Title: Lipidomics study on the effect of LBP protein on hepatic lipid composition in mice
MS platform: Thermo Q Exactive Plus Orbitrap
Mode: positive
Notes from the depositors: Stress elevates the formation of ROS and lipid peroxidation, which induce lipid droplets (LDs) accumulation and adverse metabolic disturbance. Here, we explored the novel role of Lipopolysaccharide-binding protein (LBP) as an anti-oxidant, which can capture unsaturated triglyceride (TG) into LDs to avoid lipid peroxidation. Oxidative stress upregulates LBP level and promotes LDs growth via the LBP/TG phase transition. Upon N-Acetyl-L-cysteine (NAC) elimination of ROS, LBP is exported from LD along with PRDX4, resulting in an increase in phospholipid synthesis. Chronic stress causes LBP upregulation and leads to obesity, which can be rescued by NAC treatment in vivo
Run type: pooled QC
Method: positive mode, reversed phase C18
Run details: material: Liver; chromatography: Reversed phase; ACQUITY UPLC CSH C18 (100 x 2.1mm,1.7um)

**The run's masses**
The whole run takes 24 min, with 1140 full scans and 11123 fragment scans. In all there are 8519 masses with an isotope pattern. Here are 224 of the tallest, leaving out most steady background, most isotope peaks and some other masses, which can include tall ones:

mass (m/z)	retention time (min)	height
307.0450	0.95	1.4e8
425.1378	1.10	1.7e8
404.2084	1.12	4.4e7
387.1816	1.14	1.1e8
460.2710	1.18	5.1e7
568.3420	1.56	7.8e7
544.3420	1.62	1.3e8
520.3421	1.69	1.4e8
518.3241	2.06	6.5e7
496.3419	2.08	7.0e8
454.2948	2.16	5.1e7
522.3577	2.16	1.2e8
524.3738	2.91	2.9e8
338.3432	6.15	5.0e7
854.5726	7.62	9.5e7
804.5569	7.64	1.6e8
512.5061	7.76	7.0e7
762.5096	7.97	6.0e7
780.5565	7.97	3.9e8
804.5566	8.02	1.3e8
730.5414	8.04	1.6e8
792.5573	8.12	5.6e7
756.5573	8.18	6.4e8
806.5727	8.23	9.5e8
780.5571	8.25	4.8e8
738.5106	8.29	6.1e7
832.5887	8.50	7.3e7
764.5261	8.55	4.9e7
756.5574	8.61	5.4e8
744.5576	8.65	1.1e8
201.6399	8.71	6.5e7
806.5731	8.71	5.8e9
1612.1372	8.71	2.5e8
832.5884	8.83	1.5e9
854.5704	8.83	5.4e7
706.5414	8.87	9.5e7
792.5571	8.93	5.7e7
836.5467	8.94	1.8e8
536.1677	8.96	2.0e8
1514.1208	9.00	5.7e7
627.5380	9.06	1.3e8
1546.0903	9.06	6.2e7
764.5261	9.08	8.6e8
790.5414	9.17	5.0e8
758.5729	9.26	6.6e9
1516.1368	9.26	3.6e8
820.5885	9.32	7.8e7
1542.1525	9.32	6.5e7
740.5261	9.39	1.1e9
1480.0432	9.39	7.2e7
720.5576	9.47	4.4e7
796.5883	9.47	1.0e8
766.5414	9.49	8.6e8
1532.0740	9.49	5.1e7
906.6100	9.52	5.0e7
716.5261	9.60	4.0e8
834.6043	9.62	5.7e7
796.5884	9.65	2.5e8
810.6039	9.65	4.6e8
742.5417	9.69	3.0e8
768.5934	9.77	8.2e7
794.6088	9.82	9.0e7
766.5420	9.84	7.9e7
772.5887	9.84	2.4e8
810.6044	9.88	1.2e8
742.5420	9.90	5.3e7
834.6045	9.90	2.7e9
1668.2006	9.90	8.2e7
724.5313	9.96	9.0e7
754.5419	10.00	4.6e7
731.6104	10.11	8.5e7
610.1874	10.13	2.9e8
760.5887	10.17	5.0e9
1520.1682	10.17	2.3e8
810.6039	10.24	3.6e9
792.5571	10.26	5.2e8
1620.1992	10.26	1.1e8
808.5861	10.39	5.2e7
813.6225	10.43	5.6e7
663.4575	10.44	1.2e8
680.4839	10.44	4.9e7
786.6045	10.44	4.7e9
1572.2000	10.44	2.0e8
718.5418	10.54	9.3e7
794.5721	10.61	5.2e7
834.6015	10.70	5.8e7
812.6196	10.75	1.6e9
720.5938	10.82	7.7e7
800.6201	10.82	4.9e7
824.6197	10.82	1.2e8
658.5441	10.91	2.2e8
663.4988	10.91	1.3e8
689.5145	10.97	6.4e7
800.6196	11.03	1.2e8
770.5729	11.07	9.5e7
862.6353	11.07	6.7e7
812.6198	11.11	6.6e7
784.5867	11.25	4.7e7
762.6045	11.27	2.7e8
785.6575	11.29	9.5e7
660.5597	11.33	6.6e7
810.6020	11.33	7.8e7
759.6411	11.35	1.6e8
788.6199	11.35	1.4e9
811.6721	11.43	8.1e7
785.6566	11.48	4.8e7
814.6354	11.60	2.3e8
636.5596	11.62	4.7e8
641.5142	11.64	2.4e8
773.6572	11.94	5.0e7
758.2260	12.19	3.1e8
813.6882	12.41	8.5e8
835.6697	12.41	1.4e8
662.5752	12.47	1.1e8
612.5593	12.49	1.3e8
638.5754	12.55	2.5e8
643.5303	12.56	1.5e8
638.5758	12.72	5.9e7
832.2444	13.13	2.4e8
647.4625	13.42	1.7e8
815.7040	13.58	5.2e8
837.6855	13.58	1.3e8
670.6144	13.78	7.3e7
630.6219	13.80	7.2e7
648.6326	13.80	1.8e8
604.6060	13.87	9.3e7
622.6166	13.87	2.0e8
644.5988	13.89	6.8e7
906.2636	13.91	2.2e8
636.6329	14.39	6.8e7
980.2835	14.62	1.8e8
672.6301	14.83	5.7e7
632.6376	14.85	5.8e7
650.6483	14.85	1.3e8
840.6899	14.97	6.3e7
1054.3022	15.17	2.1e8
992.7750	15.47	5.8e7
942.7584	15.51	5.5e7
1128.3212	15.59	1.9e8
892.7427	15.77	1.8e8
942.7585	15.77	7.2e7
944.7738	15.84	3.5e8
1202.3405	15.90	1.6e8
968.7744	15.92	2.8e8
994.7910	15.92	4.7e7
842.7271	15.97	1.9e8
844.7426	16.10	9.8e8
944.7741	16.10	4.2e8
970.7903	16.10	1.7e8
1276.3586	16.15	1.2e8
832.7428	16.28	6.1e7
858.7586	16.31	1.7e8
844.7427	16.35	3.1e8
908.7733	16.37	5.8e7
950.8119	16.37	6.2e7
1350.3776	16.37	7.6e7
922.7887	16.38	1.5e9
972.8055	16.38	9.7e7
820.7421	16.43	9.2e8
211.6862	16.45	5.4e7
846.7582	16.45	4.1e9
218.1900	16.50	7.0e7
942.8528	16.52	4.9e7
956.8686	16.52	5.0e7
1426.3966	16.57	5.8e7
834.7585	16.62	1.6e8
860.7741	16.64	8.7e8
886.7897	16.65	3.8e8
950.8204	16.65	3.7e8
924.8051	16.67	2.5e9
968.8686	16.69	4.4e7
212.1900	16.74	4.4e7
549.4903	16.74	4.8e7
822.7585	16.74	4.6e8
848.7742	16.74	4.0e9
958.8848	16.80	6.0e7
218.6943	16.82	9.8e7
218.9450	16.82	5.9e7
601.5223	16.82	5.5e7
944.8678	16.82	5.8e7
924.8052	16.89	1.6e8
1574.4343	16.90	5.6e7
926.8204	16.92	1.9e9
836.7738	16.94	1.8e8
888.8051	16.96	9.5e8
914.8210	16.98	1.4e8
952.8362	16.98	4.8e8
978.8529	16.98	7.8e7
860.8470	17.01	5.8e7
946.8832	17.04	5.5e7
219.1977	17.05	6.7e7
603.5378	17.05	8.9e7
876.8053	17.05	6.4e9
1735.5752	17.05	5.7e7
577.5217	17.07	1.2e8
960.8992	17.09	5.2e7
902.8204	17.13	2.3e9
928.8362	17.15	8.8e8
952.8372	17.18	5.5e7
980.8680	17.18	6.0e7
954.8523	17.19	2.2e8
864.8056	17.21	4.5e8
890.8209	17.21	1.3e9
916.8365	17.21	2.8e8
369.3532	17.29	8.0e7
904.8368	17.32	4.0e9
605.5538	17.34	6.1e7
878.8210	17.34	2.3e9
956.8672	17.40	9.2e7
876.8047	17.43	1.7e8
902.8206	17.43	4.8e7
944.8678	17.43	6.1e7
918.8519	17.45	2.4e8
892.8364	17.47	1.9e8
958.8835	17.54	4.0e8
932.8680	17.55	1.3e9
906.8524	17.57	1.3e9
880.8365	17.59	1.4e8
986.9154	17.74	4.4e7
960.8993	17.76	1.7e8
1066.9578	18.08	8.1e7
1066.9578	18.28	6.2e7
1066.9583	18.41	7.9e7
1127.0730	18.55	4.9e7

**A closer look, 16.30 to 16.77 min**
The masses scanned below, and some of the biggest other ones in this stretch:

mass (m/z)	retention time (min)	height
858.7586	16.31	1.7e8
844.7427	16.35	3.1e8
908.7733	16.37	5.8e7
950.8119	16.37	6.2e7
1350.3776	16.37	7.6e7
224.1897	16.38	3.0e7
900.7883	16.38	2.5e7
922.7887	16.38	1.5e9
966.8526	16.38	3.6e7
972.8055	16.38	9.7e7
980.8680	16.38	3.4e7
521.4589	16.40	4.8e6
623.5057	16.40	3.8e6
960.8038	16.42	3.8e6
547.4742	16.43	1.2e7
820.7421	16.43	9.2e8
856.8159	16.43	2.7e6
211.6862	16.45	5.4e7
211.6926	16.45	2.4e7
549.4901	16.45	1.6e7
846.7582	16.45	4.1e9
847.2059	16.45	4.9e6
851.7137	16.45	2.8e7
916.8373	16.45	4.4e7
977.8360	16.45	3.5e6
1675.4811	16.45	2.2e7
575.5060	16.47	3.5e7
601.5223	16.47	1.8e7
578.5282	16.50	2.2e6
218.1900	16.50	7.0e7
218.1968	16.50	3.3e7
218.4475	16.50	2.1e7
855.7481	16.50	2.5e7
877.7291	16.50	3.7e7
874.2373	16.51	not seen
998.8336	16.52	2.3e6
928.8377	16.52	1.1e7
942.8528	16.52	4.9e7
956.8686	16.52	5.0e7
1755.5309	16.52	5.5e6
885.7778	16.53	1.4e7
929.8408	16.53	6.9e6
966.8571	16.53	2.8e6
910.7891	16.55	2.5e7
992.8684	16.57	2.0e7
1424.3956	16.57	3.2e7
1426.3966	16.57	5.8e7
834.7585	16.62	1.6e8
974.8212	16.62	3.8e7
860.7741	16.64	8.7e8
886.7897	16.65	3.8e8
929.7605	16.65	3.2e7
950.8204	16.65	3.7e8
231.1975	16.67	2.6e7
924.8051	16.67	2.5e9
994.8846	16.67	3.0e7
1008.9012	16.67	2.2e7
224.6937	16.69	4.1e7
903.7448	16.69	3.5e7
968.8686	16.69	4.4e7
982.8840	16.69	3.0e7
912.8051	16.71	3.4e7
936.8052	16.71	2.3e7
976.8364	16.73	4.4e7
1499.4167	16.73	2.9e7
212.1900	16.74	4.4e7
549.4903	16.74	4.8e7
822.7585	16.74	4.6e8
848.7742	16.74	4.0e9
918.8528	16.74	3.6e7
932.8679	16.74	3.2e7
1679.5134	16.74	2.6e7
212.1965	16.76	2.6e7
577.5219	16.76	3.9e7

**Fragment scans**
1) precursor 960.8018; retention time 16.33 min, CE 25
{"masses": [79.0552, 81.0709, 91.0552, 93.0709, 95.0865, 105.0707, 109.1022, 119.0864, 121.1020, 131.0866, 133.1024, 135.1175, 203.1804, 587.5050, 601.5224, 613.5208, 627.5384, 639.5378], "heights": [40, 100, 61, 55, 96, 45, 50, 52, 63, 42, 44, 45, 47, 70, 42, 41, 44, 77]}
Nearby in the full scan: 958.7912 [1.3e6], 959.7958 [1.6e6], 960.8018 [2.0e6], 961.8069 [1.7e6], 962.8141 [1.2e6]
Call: Composition C62H106NO6+; not identified further. This scan alone may not settle the call.
Assigned peaks:
- 79.0552: C6H7+
- 81.0709: C6H9+
- 91.0552: C7H7+
- 93.0709: C7H9+
- 95.0865: C7H11+
- 105.0707: C8H9+
- 109.1022: C8H13+
- 119.0864: C9H11+
- 121.1020: C9H13+
- 131.0866: C10H11+
- 133.1024: C10H13+
- 135.1175: C10H15+
- 203.1804: C15H23+
- 601.5224: C39H69O4+
- 627.5384: C41H71O4+
- 639.5378: C42H71O4+

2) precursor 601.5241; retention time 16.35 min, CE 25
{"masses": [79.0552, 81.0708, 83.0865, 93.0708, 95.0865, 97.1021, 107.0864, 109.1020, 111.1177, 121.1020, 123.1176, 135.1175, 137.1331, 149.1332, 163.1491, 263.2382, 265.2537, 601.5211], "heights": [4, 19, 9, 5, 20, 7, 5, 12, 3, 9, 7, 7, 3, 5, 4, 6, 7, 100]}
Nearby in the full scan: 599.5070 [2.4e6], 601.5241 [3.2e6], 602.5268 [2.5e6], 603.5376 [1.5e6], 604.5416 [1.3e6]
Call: Ion C39H69O4+, likely [M+H-H2O]+ of C39H70O5; structure open.
Assigned peaks:
- 79.0552: C6H7+
- 81.0708: C6H9+
- 83.0865: C6H11+
- 93.0708: C7H9+
- 95.0865: C7H11+
- 97.1021: C7H13+
- 107.0864: C8H11+
- 109.1020: C8H13+
- 111.1177: C8H15+
- 121.1020: C9H13+
- 123.1176: C9H15+
- 135.1175: C10H15+
- 137.1331: C10H17+
- 149.1332: C11H17+
- 163.1491: C12H19+
- 263.2382: C18H31O+
- 601.5211: precursor

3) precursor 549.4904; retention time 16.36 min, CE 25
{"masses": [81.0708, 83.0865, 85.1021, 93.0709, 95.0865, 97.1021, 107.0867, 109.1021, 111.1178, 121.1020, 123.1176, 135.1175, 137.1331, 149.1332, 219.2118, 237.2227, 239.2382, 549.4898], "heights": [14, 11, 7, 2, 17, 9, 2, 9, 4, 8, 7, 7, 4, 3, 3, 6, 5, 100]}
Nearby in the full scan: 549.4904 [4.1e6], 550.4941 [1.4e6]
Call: Composition C35H65O4+; not identified further.
Assigned peaks:
- 81.0708: C6H9+
- 83.0865: C6H11+
- 85.1021: C6H13+
- 93.0709: C7H9+
- 95.0865: C7H11+
- 97.1021: C7H13+
- 107.0867: C8H11+
- 109.1021: C8H13+
- 111.1178: C8H15+
- 121.1020: C9H13+
- 123.1176: C9H15+
- 135.1175: C10H15+
- 137.1331: C10H17+
- 149.1332: C11H17+
- 219.2118: C16H27+
- 237.2227: C16H29O+
- 239.2382: C16H31O+
- 549.4898: precursor

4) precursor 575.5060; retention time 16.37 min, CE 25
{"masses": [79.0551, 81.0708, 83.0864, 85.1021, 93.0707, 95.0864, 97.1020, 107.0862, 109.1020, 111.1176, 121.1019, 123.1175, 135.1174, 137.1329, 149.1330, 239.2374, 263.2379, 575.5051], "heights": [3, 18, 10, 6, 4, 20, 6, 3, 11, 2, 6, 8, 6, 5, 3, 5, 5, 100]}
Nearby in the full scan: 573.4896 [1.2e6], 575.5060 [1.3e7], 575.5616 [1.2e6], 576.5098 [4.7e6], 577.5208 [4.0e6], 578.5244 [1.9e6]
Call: Ion C37H67O4+, likely [M+H-H2O]+ of C37H68O5; structure open.
Assigned peaks:
- 79.0551: C6H7+
- 81.0708: C6H9+
- 83.0864: C6H11+
- 85.1021: C6H13+
- 93.0707: C7H9+
- 95.0864: C7H11+
- 97.1020: C7H13+
- 107.0862: C8H11+
- 109.1020: C8H13+
- 111.1176: C8H15+
- 121.1019: C9H13+
- 123.1175: C9H15+
- 135.1174: C10H15+
- 137.1329: C10H17+
- 149.1330: C11H17+
- 575.5051: precursor

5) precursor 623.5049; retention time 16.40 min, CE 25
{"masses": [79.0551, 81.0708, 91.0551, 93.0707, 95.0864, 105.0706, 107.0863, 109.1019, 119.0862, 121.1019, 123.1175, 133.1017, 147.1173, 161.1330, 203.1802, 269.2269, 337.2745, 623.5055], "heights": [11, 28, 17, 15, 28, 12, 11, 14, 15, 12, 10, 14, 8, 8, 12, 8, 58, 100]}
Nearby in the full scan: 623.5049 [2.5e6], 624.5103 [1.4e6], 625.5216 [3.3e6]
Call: Composition C41H67O4+; not identified further.
Assigned peaks:
- 79.0551: C6H7+
- 81.0708: C6H9+
- 91.0551: C7H7+
- 93.0707: C7H9+
- 95.0864: C7H11+
- 105.0706: C8H9+
- 107.0863: C8H11+
- 109.1019: C8H13+
- 119.0862: C9H11+
- 121.1019: C9H13+
- 123.1175: C9H15+
- 133.1017: C10H13+
- 147.1173: C11H15+
- 161.1330: C12H17+
- 203.1802: C15H23+
- 623.5055: precursor

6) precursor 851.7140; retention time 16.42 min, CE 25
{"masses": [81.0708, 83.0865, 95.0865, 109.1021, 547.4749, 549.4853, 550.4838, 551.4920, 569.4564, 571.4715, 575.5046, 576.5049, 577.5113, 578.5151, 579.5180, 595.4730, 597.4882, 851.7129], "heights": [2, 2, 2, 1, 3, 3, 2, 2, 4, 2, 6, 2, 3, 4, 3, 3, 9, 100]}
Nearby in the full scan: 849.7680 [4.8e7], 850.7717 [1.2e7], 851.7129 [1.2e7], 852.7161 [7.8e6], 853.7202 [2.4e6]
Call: Ion C53H96NaO6+, likely [M+Na]+ of C53H96O6; structure open.
Assigned peaks:
- 81.0708: C6H9+
- 83.0865: C6H11+
- 95.0865: C7H11+
- 109.1021: C8H13+
- 575.5046: C35H68NaO4+
- 595.4730: C37H64NaO4+
- 597.4882: C37H66NaO4+
- 851.7129: precursor

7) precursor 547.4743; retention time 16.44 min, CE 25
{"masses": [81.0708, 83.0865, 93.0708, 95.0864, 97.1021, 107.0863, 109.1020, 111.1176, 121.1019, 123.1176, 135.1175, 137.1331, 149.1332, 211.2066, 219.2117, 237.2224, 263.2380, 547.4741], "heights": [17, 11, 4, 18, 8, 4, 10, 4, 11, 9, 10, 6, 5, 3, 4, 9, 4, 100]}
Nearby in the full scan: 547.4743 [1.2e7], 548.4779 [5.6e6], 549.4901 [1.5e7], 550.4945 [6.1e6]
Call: Appears at about the same time as scan 6, whose fragments include this mass, so it may be a piece broken off in the ion source. From this scan alone: Composition C35H63O4+; not identified further. Class: Glycerolipids.
Assigned peaks:
- 81.0708: C6H9+
- 83.0865: C6H11+
- 93.0708: C7H9+
- 95.0864: C7H11+
- 97.1021: C7H13+
- 107.0863: C8H11+
- 109.1020: C8H13+
- 111.1176: C8H15+
- 121.1019: C9H13+
- 123.1176: C9H15+
- 135.1175: C10H15+
- 137.1331: C10H17+
- 149.1332: C11H17+
- 211.2066: C14H27O+
- 219.2117: C16H27+
- 237.2224: C16H29O+
- 547.4741: precursor

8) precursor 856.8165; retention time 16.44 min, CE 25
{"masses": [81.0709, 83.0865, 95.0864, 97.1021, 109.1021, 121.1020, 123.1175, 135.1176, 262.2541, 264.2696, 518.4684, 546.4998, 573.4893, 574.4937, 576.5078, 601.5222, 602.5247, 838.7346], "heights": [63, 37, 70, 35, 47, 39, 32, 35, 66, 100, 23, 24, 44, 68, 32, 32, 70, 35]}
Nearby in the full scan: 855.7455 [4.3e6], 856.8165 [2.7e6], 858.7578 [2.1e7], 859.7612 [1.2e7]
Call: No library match. No formula scored well. Small ions: 135.1176 C10H15+, 123.1175 C9H15+, 121.1020 C9H13+, 109.1021 C8H13+, 97.1021 C7H13+, 95.0864 C7H11+, 83.0865 C6H11+, 81.0709 C6H9+.

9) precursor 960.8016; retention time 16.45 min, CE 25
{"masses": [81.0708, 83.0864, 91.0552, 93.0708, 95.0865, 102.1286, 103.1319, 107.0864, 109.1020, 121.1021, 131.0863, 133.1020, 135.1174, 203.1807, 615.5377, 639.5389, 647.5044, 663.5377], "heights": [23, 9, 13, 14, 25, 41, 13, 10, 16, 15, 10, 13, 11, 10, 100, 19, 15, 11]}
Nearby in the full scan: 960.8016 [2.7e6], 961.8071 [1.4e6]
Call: Composition C62H106NO6+; not identified further.
Assigned peaks:
- 81.0708: C6H9+
- 83.0864: C6H11+
- 91.0552: C7H7+
- 93.0708: C7H9+
- 95.0865: C7H11+
- 107.0864: C8H11+
- 109.1020: C8H13+
- 121.1021: C9H13+
- 131.0863: C10H11+
- 133.1020: C10H13+
- 135.1174: C10H15+
- 203.1807: C15H23+
- 615.5377: C40H71O4+
- 639.5389: C42H71O4+
- 663.5377: C44H71O4+

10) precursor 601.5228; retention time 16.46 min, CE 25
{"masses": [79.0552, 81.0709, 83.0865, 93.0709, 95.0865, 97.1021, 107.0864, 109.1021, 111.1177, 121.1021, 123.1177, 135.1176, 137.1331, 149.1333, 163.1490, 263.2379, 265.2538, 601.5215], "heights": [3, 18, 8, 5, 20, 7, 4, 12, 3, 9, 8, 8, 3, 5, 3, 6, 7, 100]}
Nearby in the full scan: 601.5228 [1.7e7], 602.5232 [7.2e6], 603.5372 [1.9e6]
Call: Composition C39H69O4+; not identified further. Class: Glycerolipids.
Assigned peaks:
- 79.0552: C6H7+
- 81.0709: C6H9+
- 83.0865: C6H11+
- 93.0709: C7H9+
- 95.0865: C7H11+
- 97.1021: C7H13+
- 107.0864: C8H11+
- 109.1021: C8H13+
- 111.1177: C8H15+
- 121.1021: C9H13+
- 123.1177: C9H15+
- 135.1176: C10H15+
- 137.1331: C10H17+
- 149.1333: C11H17+
- 163.1490: C12H19+
- 265.2538: C18H33O+
- 601.5215: precursor

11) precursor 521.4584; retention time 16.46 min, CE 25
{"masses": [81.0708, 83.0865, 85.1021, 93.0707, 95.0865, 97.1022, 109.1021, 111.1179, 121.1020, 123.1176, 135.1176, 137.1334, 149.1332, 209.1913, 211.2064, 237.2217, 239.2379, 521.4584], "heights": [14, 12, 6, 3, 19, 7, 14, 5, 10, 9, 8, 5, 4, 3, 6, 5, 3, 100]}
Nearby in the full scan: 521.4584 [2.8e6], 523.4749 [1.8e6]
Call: Composition C33H61O4+; not identified further. Class: Glycerolipids.
Assigned peaks:
- 81.0708: C6H9+
- 83.0865: C6H11+
- 85.1021: C6H13+
- 93.0707: C7H9+
- 95.0865: C7H11+
- 97.1022: C7H13+
- 109.1021: C8H13+
- 111.1179: C8H15+
- 121.1020: C9H13+
- 123.1176: C9H15+
- 135.1176: C10H15+
- 137.1334: C10H17+
- 149.1332: C11H17+
- 209.1913: C14H25O+
- 521.4584: precursor

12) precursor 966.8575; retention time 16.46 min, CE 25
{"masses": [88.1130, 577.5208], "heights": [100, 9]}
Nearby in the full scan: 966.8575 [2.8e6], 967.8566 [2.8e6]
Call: Ion formula probably C62H112NO6+. This scan alone may not settle the call.

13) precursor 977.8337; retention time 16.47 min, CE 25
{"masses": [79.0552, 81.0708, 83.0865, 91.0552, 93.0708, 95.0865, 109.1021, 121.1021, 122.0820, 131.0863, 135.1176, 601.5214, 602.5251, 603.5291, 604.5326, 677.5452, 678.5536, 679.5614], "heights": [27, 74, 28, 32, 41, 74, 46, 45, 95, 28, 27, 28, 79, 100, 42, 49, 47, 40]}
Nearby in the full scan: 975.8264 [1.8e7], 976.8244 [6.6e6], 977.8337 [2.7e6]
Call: Ion formula probably C62H109N2O6+. Another ion of the same compound would help confirm this.
Assigned peaks:
- 79.0552: C6H7+
- 81.0708: C6H9+
- 83.0865: C6H11+
- 91.0552: C7H7+
- 93.0708: C7H9+
- 95.0865: C7H11+
- 109.1021: C8H13+
- 121.1021: C9H13+
- 122.0820: C4H12NO3+
- 131.0863: C10H11+
- 135.1176: C10H15+
- 601.5214: C34H69N2O6+
- 603.5291: C41H67N2O+
- 677.5452: C44H71NO4+•
- 678.5536: C44H72NO4+
- 679.5614: C44H73NO4+•

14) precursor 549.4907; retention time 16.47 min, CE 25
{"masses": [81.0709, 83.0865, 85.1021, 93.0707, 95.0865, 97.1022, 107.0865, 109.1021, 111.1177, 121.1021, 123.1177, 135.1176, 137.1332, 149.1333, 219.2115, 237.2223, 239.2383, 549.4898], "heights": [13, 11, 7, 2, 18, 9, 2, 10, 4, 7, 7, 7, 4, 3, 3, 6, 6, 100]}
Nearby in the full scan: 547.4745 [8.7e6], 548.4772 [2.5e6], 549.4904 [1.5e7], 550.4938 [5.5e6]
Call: Ion C35H65O4+, likely [M+H-H2O]+ of C35H66O5; structure open. Class: Glycerolipids.
Assigned peaks:
- 81.0709: C6H9+
- 83.0865: C6H11+
- 85.1021: C6H13+
- 93.0707: C7H9+
- 95.0865: C7H11+
- 97.1022: C7H13+
- 107.0865: C8H11+
- 109.1021: C8H13+
- 111.1177: C8H15+
- 121.1021: C9H13+
- 123.1177: C9H15+
- 135.1176: C10H15+
- 137.1332: C10H17+
- 149.1333: C11H17+
- 239.2383: C16H31O+
- 549.4898: precursor

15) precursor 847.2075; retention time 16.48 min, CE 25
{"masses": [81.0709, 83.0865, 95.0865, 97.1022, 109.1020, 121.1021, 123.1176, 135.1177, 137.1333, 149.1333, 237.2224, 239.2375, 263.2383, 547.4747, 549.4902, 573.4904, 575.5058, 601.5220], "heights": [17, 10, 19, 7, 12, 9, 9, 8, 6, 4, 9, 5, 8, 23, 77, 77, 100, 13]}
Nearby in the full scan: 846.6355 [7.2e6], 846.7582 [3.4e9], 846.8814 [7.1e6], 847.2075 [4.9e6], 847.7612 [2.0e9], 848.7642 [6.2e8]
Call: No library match. No formula scored well. Small ions: 137.1333 C10H17+, 135.1177 C10H15+, 123.1176 C9H15+, 121.1021 C9H13+, 109.1020 C8H13+, 97.1022 C7H13+, 95.0865 C7H11+, 83.0865 C6H11+, 81.0709 C6H9+. The spectrum may be mixed.

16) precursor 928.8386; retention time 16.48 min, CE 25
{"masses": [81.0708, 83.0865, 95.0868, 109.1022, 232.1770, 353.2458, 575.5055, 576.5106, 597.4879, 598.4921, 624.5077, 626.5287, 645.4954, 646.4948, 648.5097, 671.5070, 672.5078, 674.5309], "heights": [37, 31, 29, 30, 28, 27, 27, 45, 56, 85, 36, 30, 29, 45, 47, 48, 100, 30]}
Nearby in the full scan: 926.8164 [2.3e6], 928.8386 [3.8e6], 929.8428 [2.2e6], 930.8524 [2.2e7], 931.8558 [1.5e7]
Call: Ion formula probably C59H110NO6+.

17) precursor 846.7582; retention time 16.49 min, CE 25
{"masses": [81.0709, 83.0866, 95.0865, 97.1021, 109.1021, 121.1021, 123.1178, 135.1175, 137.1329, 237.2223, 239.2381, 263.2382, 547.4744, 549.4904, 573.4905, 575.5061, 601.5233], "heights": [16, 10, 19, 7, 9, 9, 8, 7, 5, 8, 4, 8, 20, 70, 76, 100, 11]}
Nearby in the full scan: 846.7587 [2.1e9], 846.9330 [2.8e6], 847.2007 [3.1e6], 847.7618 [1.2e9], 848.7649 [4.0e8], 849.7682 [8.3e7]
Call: Appears at about the same time as scan 6, and the two masses fit one molecule, C53H96O6, as [M+Na]+ there and [M+NH4]+ here. triacylglycerol; TG 50:3; C53H96O6; [M+NH4]+.
Assigned peaks:
- 81.0709: C6H9+
- 83.0866: C6H11+
- 95.0865: C7H11+
- 97.1021: C7H13+
- 109.1021: C8H13+
- 121.1021: C9H13+
- 123.1178: C9H15+
- 135.1175: C10H15+
- 137.1329: C10H17+
- 237.2223: C16H29O+
- 239.2381: C16H31O+
- 263.2382: C18H31O+
- 549.4904: C35H65O4+
- 573.4905: C37H65O4+
- 575.5061: C37H67O4+
- 601.5233: C39H69O4+

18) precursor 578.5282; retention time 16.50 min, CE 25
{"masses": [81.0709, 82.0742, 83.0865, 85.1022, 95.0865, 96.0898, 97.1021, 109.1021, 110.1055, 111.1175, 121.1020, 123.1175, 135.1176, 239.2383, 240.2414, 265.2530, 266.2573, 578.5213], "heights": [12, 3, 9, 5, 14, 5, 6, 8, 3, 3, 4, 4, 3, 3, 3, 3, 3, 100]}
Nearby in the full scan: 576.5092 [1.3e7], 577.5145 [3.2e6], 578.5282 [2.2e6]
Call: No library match. Tentative formulas, best first: C35H68N3O3+ 0.35. Small ions: 135.1176 C10H15+, 123.1175 C9H15+, 121.1020 C9H13+, 111.1175 C8H15+, 109.1021 C8H13+, 97.1021 C7H13+, 95.0865 C7H11+, 85.1022 C6H13+, 83.0865 C6H11+, 81.0709 C6H9+.

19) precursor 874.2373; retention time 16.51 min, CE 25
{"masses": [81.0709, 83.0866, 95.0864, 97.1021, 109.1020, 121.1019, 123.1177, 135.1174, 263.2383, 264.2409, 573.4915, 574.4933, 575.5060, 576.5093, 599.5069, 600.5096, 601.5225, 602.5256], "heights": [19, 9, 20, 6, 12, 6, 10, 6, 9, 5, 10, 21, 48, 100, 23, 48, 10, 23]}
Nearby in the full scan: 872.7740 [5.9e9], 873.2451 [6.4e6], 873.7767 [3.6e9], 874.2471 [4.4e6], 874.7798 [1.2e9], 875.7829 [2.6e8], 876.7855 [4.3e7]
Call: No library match. No formula scored well. Small ions: 135.1174 C10H15+, 123.1177 C9H15+, 121.1019 C9H13+, 109.1020 C8H13+, 97.1021 C7H13+, 95.0864 C7H11+, 83.0866 C6H11+, 81.0709 C6H9+.

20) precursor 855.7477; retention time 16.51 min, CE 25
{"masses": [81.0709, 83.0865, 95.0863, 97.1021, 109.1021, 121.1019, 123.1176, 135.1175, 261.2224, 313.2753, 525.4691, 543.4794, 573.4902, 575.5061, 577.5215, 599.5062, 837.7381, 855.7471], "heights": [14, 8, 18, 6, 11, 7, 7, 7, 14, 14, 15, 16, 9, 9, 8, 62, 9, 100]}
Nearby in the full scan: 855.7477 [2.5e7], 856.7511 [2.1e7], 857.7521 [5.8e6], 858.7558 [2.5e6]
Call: Ion C55H99O6+, likely [M+H]+ of C55H98O6; structure open.
Assigned peaks:
- 81.0709: C6H9+
- 83.0865: C6H11+
- 95.0863: C7H11+
- 97.1021: C7H13+
- 109.1021: C8H13+
- 121.1019: C9H13+
- 123.1176: C9H15+
- 135.1175: C10H15+
- 313.2753: C19H37O3+
- 525.4691: C36H61O2+
- 573.4902: C37H65O4+
- 575.5061: C37H67O4+
- 577.5215: C37H69O4+
- 599.5062: C39H67O4+
- 837.7381: C55H97O5+ (H2O lost)
- 855.7471: precursor

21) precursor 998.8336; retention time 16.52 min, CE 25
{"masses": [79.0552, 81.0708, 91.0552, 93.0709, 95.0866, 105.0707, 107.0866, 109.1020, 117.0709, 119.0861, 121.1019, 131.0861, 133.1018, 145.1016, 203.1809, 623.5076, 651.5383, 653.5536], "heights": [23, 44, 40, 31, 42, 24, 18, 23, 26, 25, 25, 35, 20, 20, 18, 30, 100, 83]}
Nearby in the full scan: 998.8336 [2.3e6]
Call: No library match. No formula scored well. Small ions: 133.1018 C10H13+, 131.0861 C10H11+, 121.1019 C9H13+, 119.0861 C9H11+, 117.0709 C9H9+, 109.1020 C8H13+, 107.0866 C8H11+, 105.0707 C8H9+, 95.0866 C7H11+, 93.0709 C7H9+, 91.0552 C7H7+, 81.0708 C6H9+, 79.0552 C6H7+.

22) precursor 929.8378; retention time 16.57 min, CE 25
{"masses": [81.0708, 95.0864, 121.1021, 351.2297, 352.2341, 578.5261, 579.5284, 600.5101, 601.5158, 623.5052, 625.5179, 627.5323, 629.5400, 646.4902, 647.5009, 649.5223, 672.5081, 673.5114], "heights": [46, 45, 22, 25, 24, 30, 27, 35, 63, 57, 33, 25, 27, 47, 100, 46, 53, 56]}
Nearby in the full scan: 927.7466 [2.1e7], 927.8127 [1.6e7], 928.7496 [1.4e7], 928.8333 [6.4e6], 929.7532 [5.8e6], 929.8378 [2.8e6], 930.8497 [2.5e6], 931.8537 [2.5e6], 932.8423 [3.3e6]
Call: Composition C59H110NO6+; not identified further. What was isolated is the M+1 isotope of that ion. The spectrum may be mixed.

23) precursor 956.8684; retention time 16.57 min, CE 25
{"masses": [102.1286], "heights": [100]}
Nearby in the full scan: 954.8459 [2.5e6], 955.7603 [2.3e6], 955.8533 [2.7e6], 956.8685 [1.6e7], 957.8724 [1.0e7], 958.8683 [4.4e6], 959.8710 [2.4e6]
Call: Ion formula probably C61H114NO6+.

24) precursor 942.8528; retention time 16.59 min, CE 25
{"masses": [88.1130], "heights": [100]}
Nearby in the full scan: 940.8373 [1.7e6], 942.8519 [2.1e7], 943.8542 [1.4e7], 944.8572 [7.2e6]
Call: Composition C60H112NO6+; not identified further. Class: Glycerolipids.

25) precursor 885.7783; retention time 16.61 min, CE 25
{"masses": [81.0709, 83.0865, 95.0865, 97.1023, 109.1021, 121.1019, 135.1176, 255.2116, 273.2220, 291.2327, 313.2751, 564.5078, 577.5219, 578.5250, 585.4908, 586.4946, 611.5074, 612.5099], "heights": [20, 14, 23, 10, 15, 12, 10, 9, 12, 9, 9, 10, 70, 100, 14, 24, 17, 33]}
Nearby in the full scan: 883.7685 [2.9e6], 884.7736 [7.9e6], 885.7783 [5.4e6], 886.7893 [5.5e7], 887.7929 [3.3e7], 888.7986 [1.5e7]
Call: Composition C56H102NO6+; not identified further. Class: Glycerolipids. What was isolated is the M+1 isotope of that ion.

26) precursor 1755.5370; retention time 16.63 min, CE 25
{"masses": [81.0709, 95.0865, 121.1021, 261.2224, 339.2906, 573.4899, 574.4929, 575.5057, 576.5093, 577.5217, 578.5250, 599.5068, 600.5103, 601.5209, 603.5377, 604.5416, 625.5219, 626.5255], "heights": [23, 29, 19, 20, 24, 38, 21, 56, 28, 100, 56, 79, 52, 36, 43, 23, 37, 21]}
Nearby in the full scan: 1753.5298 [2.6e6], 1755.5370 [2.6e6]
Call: Composition C112H204NO12+; not identified further. Another ion of the same compound would help confirm this. Much of the strong signal is not assigned to this ion.

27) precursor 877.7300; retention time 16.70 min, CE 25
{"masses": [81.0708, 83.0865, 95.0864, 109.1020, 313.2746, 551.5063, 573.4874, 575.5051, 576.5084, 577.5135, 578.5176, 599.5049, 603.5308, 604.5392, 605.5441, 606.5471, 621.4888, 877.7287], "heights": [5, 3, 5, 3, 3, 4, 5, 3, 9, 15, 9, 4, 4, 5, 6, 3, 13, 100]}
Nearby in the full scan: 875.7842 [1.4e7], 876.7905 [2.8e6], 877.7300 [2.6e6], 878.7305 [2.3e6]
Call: Comes out with scan 20, and together they fit one molecule, C55H98O6, as [M+H]+ there and [M+Na]+ here. That would make the ion C55H98NaO6+.

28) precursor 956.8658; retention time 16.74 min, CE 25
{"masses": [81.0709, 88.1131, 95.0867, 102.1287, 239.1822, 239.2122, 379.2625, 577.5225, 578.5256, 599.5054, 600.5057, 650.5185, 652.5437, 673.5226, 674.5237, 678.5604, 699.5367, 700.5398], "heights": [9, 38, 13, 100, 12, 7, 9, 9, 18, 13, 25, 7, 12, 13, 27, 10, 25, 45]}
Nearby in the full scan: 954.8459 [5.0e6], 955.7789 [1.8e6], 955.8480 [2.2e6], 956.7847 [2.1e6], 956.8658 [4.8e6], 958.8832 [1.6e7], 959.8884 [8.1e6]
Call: Ion formula probably C61H114NO6+. This scan alone may not settle the call.
Assigned peaks:
- 81.0709: C6H9+
- 95.0867: C7H11+
- 239.1822: C18H23+
- 577.5225: C37H69O4+
- 600.5057: C38H66NO4+

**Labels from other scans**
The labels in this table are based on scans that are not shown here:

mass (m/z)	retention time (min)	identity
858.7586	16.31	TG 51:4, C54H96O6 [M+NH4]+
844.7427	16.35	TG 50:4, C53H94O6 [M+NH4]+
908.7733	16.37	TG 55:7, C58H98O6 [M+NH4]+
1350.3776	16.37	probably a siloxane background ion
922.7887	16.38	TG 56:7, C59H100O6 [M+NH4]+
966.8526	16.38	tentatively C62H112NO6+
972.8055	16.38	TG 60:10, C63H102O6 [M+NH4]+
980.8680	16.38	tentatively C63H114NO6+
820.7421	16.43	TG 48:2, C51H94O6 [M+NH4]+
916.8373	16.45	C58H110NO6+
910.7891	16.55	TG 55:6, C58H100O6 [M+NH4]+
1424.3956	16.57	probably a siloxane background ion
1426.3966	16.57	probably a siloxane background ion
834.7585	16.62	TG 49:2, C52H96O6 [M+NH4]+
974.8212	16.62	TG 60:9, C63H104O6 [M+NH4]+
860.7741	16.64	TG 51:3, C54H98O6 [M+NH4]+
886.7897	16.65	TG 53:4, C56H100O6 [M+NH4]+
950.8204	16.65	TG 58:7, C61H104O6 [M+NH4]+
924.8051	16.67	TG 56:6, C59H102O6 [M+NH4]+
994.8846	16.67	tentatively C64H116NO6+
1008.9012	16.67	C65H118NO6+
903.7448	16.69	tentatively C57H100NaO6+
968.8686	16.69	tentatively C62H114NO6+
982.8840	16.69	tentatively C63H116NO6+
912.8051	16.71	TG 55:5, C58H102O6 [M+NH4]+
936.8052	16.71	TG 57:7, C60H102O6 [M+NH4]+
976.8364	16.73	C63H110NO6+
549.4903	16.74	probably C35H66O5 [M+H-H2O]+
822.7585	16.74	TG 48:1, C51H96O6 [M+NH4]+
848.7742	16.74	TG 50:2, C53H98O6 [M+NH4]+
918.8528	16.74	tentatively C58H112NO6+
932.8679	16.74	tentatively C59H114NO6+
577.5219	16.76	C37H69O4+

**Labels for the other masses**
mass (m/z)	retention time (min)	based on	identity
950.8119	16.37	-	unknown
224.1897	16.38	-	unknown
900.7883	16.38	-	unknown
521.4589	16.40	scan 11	C33H61O4+
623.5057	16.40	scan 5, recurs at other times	C41H67O4+ (perhaps background, or a peak's tail)
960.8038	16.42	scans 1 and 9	probably C62H106NO6+
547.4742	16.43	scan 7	C35H63O4+
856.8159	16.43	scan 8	unknown
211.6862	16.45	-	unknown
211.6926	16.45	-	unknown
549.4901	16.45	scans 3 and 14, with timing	C35H65O4+, probably an in-source fragment of the molecule that gives 846.7582 (TG 50:3)
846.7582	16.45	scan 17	TG 50:3, C53H96O6 [M+NH4]+
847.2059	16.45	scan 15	unknown
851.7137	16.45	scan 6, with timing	probably [M+Na]+ of the molecule that gives 846.7582 (TG 50:3)
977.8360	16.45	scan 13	tentatively C62H109N2O6+
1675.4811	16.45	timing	probably [2M+NH4]+ of the molecule that gives 846.7582 (TG 50:3)
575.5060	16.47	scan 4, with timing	C37H67O4+, probably an in-source fragment of the molecule that gives 846.7582 (TG 50:3)
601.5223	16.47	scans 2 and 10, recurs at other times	probably C39H70O5 [M+H-H2O]+ (perhaps background, or a peak's tail)
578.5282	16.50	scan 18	unknown
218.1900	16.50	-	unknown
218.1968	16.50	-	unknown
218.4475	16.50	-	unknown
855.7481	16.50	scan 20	probably C55H98O6 [M+H]+
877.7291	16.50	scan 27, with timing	probably [M+Na]+ of the molecule that gives 855.7481 (C55H98O6)
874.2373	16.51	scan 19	unknown
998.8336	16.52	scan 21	unknown
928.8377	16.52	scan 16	tentatively C59H110NO6+
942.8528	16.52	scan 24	C60H112NO6+
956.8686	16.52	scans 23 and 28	tentatively C61H114NO6+
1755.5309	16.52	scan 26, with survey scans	probably an isotope peak of 1753.5273, and not the ion that its scan alone suggests
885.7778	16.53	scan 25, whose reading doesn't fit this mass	unknown
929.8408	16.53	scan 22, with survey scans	probably an isotope peak of 928.8377
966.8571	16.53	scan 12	tentatively C62H112NO6+
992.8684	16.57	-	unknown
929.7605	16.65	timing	probably [M+Na]+ of the molecule that gives 924.8051 (TG 56:6)
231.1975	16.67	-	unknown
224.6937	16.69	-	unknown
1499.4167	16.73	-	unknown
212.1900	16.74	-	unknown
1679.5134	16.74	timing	probably [2M+NH4]+ of the molecule that gives 848.7742 (TG 50:2)
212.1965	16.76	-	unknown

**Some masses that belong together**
- At 16.45 min, 5 masses probably come from one molecule, TG 50:3 (C53H96O6): 846.7582 [M+NH4]+, 851.7137 [M+Na]+, 1675.4811 [2M+NH4]+, 549.4901 fragment and 575.5060 fragment.
- At 16.50 min, 2 masses probably come from one molecule, C55H98O6: 855.7481 [M+H]+ and 877.7291 [M+Na]+.
- At 16.67 min, 2 masses probably come from one molecule, TG 56:6 (C59H102O6): 924.8051 [M+NH4]+ and 929.7605 [M+Na]+.
- At 16.74 min, 2 masses probably come from one molecule, TG 50:2 (C53H98O6): 848.7742 [M+NH4]+ and 1679.5134 [2M+NH4]+.